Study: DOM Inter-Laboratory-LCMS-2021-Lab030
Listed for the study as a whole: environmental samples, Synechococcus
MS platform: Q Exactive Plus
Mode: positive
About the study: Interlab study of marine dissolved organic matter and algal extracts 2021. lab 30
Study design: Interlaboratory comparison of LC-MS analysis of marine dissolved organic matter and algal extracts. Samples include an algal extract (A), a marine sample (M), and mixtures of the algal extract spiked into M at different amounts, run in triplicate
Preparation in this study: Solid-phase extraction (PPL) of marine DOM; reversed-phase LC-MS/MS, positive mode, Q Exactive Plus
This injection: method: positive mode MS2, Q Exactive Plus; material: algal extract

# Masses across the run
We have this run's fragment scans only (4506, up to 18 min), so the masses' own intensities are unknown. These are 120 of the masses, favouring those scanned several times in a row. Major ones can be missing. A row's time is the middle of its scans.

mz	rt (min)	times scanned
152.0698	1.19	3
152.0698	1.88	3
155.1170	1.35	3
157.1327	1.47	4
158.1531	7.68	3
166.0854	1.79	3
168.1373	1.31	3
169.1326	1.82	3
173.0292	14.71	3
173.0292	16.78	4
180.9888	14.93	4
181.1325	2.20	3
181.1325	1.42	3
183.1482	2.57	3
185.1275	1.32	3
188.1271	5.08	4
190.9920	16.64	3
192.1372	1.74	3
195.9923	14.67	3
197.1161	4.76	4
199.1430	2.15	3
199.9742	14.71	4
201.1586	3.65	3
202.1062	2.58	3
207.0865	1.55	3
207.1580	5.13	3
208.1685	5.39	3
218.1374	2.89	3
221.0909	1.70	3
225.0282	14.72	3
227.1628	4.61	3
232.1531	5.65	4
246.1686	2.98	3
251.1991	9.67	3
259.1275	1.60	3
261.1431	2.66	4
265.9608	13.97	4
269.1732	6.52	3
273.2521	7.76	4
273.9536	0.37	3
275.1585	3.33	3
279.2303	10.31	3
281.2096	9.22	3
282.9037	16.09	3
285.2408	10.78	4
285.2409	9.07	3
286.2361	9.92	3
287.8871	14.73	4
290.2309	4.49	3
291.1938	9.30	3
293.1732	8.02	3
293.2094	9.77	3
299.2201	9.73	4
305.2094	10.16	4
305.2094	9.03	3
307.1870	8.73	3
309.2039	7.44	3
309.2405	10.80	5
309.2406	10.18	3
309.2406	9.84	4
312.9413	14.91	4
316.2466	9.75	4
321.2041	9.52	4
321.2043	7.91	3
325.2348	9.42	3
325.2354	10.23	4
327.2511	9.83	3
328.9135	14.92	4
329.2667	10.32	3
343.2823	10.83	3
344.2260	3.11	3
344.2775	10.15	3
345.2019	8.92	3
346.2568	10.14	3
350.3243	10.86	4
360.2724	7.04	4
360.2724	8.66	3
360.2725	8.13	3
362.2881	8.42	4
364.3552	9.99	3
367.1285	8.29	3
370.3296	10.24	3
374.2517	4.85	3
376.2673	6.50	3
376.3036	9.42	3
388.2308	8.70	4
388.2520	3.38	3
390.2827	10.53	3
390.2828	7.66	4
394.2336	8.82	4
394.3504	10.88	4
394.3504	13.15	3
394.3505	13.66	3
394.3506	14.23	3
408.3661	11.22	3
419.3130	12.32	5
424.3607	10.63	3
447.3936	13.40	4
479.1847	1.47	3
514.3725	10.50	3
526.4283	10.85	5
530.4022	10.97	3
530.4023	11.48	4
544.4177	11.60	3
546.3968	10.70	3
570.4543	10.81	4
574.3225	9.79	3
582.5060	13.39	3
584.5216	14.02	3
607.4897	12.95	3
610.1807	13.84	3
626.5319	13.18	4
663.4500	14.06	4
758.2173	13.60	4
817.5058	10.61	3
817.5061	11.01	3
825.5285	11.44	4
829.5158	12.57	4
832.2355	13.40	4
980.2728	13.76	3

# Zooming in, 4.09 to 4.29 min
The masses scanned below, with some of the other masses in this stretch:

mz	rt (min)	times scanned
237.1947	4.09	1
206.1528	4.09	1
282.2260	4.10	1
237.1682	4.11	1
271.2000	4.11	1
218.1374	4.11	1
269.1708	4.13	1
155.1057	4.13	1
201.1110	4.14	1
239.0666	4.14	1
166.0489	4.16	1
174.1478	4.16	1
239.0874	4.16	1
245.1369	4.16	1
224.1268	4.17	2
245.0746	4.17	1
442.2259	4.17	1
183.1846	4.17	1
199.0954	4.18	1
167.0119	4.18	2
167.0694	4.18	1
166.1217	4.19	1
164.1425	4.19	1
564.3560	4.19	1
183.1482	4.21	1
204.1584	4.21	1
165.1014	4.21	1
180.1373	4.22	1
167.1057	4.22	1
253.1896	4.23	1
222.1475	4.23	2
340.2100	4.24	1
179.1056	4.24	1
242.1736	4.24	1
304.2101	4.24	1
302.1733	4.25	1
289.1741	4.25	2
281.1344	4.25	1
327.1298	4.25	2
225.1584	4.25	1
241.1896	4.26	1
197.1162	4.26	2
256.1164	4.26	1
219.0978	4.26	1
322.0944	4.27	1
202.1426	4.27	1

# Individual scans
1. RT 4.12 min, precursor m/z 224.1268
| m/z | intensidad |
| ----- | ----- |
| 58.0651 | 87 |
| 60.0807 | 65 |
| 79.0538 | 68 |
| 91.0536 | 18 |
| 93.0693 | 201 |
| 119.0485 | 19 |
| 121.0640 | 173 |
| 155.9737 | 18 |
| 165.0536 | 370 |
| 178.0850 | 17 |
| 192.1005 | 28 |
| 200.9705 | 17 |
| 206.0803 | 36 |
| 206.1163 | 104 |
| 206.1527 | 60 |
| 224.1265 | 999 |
Composition C12H18NO3+; not identified further. Confidence 1.00.

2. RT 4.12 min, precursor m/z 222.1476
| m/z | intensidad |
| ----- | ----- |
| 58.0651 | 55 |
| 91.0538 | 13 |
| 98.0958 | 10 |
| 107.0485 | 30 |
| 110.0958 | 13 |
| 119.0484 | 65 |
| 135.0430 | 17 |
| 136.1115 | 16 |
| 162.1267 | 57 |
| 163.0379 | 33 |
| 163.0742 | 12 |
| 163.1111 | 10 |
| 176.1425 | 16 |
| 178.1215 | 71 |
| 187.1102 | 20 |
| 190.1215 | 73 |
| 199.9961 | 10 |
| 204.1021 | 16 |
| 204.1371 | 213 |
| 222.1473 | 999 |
Composition C13H20NO2+; not identified further. Confidence 0.98.

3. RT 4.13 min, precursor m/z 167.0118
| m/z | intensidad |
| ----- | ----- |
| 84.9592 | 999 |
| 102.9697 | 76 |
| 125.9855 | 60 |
Reads as inorganic or metal-containing ion. Confidence 0.80.

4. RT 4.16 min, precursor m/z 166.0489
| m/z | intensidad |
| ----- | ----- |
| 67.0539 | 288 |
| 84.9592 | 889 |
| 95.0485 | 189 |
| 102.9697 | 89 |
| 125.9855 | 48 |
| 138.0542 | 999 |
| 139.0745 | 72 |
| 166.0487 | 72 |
Precursor loses CO to 138.0542. Tentative composition C8H8NO3+. The call may need more than this one scan. Confidence 0.84.

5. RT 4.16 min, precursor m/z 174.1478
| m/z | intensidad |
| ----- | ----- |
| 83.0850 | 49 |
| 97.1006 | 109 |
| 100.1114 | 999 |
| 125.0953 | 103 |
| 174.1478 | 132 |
C9H20NO2+; most likely C9H19NO2 as [M+H]+. No structure assigned. Confidence 0.98.

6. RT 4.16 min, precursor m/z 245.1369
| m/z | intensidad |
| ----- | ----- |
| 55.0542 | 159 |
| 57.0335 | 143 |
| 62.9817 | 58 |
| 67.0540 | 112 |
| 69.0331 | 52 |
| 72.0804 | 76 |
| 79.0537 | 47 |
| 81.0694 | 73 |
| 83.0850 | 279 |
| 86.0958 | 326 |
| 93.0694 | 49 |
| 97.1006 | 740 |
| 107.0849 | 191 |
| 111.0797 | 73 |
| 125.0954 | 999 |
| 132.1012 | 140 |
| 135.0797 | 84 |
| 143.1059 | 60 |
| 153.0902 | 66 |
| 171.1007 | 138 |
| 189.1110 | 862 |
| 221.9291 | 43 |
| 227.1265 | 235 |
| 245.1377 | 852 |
Precursor loses H2O to 227.1265, C6H10O5 to 83.0850. Fragments with one fitting formula: 125.0954 C8H13O+, 107.0849 C8H11+, 97.1006 C7H13+, 86.0958 C5H12N+, 83.0850 C6H11+. Often a marker: 86.0958 (leucine or isoleucine immonium); isomers are possible.

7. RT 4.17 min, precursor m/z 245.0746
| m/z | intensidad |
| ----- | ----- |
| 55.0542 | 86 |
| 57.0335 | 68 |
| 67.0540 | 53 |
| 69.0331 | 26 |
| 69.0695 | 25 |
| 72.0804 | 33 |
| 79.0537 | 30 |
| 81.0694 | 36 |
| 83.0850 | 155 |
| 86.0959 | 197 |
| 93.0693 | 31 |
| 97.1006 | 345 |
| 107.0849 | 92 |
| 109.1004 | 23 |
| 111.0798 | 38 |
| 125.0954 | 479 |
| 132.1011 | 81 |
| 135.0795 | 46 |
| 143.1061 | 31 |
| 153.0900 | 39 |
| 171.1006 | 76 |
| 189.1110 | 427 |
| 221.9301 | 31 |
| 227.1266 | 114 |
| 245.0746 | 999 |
Fragments with one fitting formula: 93.0693 C7H9+, 86.0959 C5H12N+, 72.0804 C4H10N+, 67.0540 C5H7+, 57.0335 C3H5O+. Often a marker: 86.0959 (leucine or isoleucine immonium); isomers are possible.

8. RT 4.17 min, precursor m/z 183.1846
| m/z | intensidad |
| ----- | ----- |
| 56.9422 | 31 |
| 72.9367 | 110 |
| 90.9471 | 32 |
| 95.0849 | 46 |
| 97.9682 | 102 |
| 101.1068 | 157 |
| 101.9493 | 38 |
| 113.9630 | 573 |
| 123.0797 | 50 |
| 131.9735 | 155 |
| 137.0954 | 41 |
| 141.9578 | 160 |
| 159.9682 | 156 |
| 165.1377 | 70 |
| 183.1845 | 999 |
Tentative composition C11H23N2+. The call may need more than this one scan. Some main peaks are unassigned, so the spectrum may be mixed.

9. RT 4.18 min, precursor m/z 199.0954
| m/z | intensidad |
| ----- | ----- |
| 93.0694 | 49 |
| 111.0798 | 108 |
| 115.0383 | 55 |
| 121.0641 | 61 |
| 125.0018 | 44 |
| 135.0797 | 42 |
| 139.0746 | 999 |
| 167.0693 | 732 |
C10H15O4+; most likely C10H14O4 as [M+H]+. No structure assigned. Confidence 0.86.

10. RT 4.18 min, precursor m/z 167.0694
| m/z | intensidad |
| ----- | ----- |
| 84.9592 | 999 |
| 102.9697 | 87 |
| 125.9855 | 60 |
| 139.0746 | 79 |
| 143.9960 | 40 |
Composition C9H11O3+; not identified further. Some main peaks are unassigned, so the spectrum may be mixed.

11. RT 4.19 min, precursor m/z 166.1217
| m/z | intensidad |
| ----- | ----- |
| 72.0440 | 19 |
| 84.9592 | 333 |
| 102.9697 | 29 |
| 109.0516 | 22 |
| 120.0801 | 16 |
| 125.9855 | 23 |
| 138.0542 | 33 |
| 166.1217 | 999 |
Composition C10H16NO+; not identified further. This scan alone may not settle the call.

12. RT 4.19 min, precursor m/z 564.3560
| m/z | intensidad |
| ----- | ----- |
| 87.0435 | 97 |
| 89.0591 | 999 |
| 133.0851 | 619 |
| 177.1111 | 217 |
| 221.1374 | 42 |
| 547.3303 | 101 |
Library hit: dodecaethylene glycol; C24H50O13; [M+NH4]+; OCCOCCOCCOCCOCCOCCOCCOCCOCCOCCOCCOCCO.

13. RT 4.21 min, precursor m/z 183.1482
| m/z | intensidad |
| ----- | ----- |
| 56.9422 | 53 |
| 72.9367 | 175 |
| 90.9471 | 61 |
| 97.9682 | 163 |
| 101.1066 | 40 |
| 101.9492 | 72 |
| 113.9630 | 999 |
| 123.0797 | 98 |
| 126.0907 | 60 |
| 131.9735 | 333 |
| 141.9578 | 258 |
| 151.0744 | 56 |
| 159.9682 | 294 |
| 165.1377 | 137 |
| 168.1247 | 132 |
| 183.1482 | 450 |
Reads as inorganic or metal-containing ion. Confidence 0.80.

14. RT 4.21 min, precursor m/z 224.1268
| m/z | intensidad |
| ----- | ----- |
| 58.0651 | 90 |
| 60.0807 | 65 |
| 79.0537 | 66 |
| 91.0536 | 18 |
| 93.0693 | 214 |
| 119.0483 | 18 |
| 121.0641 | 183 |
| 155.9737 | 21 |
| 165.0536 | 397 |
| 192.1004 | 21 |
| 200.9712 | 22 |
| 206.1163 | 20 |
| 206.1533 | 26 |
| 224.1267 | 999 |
Composition C12H18NO3+; not identified further. Confidence 1.00.

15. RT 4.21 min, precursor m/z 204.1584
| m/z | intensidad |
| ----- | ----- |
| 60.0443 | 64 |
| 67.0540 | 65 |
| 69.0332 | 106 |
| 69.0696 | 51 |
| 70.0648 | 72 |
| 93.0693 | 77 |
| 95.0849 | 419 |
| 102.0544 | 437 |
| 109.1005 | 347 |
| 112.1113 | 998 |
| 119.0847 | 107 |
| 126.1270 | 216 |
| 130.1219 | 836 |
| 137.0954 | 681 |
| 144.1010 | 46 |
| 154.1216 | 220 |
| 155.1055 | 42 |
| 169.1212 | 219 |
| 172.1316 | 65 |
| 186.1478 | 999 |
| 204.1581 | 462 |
Composition C10H22NO3+; not identified further. Confidence 1.00.

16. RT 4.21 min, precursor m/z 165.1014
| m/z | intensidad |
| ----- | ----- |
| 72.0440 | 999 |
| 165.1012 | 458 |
Likely Fenuron, CN(C)C(=O)Nc1ccccc1 (C9H12N2O, [M+H]+). Confidence 0.87. Class: Benzene and substituted derivatives.
Candidates for C9H12N2O [M+H]+, with the chance of each: 0.87 Fenuron, CN(C)C(=O)Nc1ccccc1; 0.13 none of these

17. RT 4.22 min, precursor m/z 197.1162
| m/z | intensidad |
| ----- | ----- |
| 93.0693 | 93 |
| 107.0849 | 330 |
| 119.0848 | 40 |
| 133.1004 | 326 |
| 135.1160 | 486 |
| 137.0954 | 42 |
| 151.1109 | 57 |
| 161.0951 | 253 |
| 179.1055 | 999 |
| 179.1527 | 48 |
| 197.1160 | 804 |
Neutral formula C11H16O3 ([M+H]+); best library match Loliolide, SMILES CC1(C)CC(O)CC2(C)OC(=O)C=C12.

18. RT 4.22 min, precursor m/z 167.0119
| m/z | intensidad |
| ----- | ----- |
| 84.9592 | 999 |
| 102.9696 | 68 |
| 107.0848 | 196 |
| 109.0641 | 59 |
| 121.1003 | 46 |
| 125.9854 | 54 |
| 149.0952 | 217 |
Reads as calcium adduct ion (CaC5H7N2O2+). Confidence 0.54.

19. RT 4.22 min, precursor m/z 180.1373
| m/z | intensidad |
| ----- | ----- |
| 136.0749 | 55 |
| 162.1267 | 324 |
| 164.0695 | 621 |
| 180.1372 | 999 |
Precursor loses H2O to 162.1267. Composition C11H18NO+; not identified further.

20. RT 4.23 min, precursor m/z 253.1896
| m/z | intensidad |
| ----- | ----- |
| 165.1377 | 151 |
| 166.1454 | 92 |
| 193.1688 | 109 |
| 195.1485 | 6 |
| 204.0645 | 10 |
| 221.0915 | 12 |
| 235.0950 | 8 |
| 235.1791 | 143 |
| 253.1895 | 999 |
Tentative composition C14H25N2O2+. Confidence 0.69.

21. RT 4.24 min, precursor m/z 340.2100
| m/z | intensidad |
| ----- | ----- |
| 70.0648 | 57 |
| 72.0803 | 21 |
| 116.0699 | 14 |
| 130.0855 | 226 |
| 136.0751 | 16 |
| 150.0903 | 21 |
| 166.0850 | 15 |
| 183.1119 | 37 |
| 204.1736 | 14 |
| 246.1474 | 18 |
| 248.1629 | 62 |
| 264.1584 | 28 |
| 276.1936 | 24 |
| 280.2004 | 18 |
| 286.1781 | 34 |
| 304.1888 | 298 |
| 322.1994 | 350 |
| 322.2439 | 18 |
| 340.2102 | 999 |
C18H30NO5+; most likely C18H29NO5 as [M+H]+. No structure assigned. Confidence 0.93.

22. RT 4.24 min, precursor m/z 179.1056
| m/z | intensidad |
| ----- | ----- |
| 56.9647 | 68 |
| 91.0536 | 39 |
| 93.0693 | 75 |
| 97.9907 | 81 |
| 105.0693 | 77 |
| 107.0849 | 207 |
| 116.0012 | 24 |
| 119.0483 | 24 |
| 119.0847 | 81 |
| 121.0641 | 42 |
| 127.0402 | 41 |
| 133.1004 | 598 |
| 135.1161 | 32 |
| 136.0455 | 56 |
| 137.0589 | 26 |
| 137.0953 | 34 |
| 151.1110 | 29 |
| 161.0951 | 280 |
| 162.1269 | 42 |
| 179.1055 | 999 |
Elutes with scan 17, and together they fit one molecule, C11H16O3, as [M+H]+ there and [M+H-H2O]+ here. So this ion is probably C11H15O2+.
Candidates, with the chance of each: 0.19 Loliolide, CC1(C)CC(O)CC2(C)OC(=O)C=C12 as [M+H-H2O]+; 0.04 4a,7-dimethyl-6,8a-dihydro-5H-chromen-2-one, CC1=CC2OC(=O)C=CC2(C)CC1 as [M+H]+; 0.77 none of these

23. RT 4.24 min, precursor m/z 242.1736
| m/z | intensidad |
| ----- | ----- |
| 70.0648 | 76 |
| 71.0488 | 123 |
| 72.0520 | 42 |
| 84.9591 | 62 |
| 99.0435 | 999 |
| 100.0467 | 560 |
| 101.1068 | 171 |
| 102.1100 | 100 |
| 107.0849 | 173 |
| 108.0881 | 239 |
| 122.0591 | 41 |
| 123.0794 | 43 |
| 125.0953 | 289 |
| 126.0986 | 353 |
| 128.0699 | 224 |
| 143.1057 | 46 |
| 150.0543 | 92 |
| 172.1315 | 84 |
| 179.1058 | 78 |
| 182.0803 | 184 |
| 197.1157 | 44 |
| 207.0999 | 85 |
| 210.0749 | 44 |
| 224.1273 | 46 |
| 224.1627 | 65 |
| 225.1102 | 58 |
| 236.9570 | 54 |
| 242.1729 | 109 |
Tentative composition C13H24NO3+. Confidence 0.65.

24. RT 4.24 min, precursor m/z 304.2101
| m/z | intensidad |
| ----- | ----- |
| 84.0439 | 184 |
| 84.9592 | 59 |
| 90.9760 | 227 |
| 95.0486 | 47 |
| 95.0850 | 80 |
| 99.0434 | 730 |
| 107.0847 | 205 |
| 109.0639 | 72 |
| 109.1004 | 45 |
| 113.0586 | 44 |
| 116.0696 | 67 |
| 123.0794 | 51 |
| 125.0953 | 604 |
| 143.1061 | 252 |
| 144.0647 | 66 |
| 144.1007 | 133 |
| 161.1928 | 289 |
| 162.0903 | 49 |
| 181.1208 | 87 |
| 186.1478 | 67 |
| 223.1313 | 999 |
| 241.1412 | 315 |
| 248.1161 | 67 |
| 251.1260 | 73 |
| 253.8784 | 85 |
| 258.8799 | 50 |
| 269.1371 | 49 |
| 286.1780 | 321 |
Tentative composition C15H30NO5+. Confidence 0.65.

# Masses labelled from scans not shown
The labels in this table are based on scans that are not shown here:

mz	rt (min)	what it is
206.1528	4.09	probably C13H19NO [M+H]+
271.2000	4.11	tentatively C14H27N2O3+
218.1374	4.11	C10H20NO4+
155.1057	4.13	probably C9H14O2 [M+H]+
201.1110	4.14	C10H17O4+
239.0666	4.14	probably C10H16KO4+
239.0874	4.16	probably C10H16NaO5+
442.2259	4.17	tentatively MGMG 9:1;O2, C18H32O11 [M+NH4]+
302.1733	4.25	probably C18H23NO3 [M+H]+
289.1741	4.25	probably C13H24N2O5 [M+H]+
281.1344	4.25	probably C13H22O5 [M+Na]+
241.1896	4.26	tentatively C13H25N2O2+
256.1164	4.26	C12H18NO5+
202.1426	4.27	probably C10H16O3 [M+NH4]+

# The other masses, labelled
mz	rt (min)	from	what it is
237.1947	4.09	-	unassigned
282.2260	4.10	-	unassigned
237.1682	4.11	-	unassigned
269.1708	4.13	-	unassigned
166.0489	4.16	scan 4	tentatively C8H8NO3+
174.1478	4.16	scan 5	probably C9H19NO2 [M+H]+
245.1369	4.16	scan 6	unassigned
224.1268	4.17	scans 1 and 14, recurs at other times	C12H18NO3+ (perhaps background, or a peak's tail)
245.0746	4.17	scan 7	unassigned
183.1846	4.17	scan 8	tentatively C11H23N2+ (the spectrum may be mixed)
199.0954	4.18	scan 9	probably C10H14O4 [M+H]+
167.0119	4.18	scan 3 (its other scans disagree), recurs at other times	probably an inorganic or metal-containing ion (perhaps background, or a peak's tail)
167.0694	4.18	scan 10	probably C9H11O3+ (the spectrum may be mixed)
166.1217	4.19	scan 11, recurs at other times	probably C10H16NO+ (perhaps background, or a peak's tail)
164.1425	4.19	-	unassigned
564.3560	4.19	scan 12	putatively dodecaethylene glycol, C24H50O13 [M+NH4]+, usually a lab contaminant
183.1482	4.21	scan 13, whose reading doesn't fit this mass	unassigned
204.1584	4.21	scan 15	C10H22NO3+
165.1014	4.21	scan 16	likely Fenuron, C9H12N2O [M+H]+
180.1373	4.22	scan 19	probably C11H18NO+
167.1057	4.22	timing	probably [M+H-H2O]+ of the molecule that gives 202.1426 (C10H16O3)
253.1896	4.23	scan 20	tentatively C14H25N2O2+
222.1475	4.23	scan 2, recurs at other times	C13H20NO2+ (perhaps background, or a peak's tail)
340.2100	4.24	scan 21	probably C18H29NO5 [M+H]+
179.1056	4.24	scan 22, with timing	probably [M+H-H2O]+ of the molecule that gives 197.1162 (putatively Loliolide)
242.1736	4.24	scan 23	tentatively C13H24NO3+
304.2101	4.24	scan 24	tentatively C15H30NO5+
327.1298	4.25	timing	probably [M+K]+ of the molecule that gives 289.1741 (C13H24N2O5)
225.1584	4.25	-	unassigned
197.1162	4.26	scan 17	putatively Loliolide, C11H16O3 [M+H]+
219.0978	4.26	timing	probably [M+Na]+ of the molecule that gives 197.1162 (putatively Loliolide)
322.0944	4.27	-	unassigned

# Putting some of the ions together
- At 4.25 min, 2 masses probably come from one molecule, C13H24N2O5: 289.1741 [M+H]+ and 327.1298 [M+K]+.
- At 4.26 min, 3 masses probably come from one molecule, putatively Loliolide (C11H16O3): 197.1162 [M+H]+, 219.0978 [M+Na]+ and 179.1056 [M+H-H2O]+.
- At 4.27 min, 2 masses probably come from one molecule, C10H16O3: 202.1426 [M+NH4]+ and 167.1057 [M+H-H2O]+.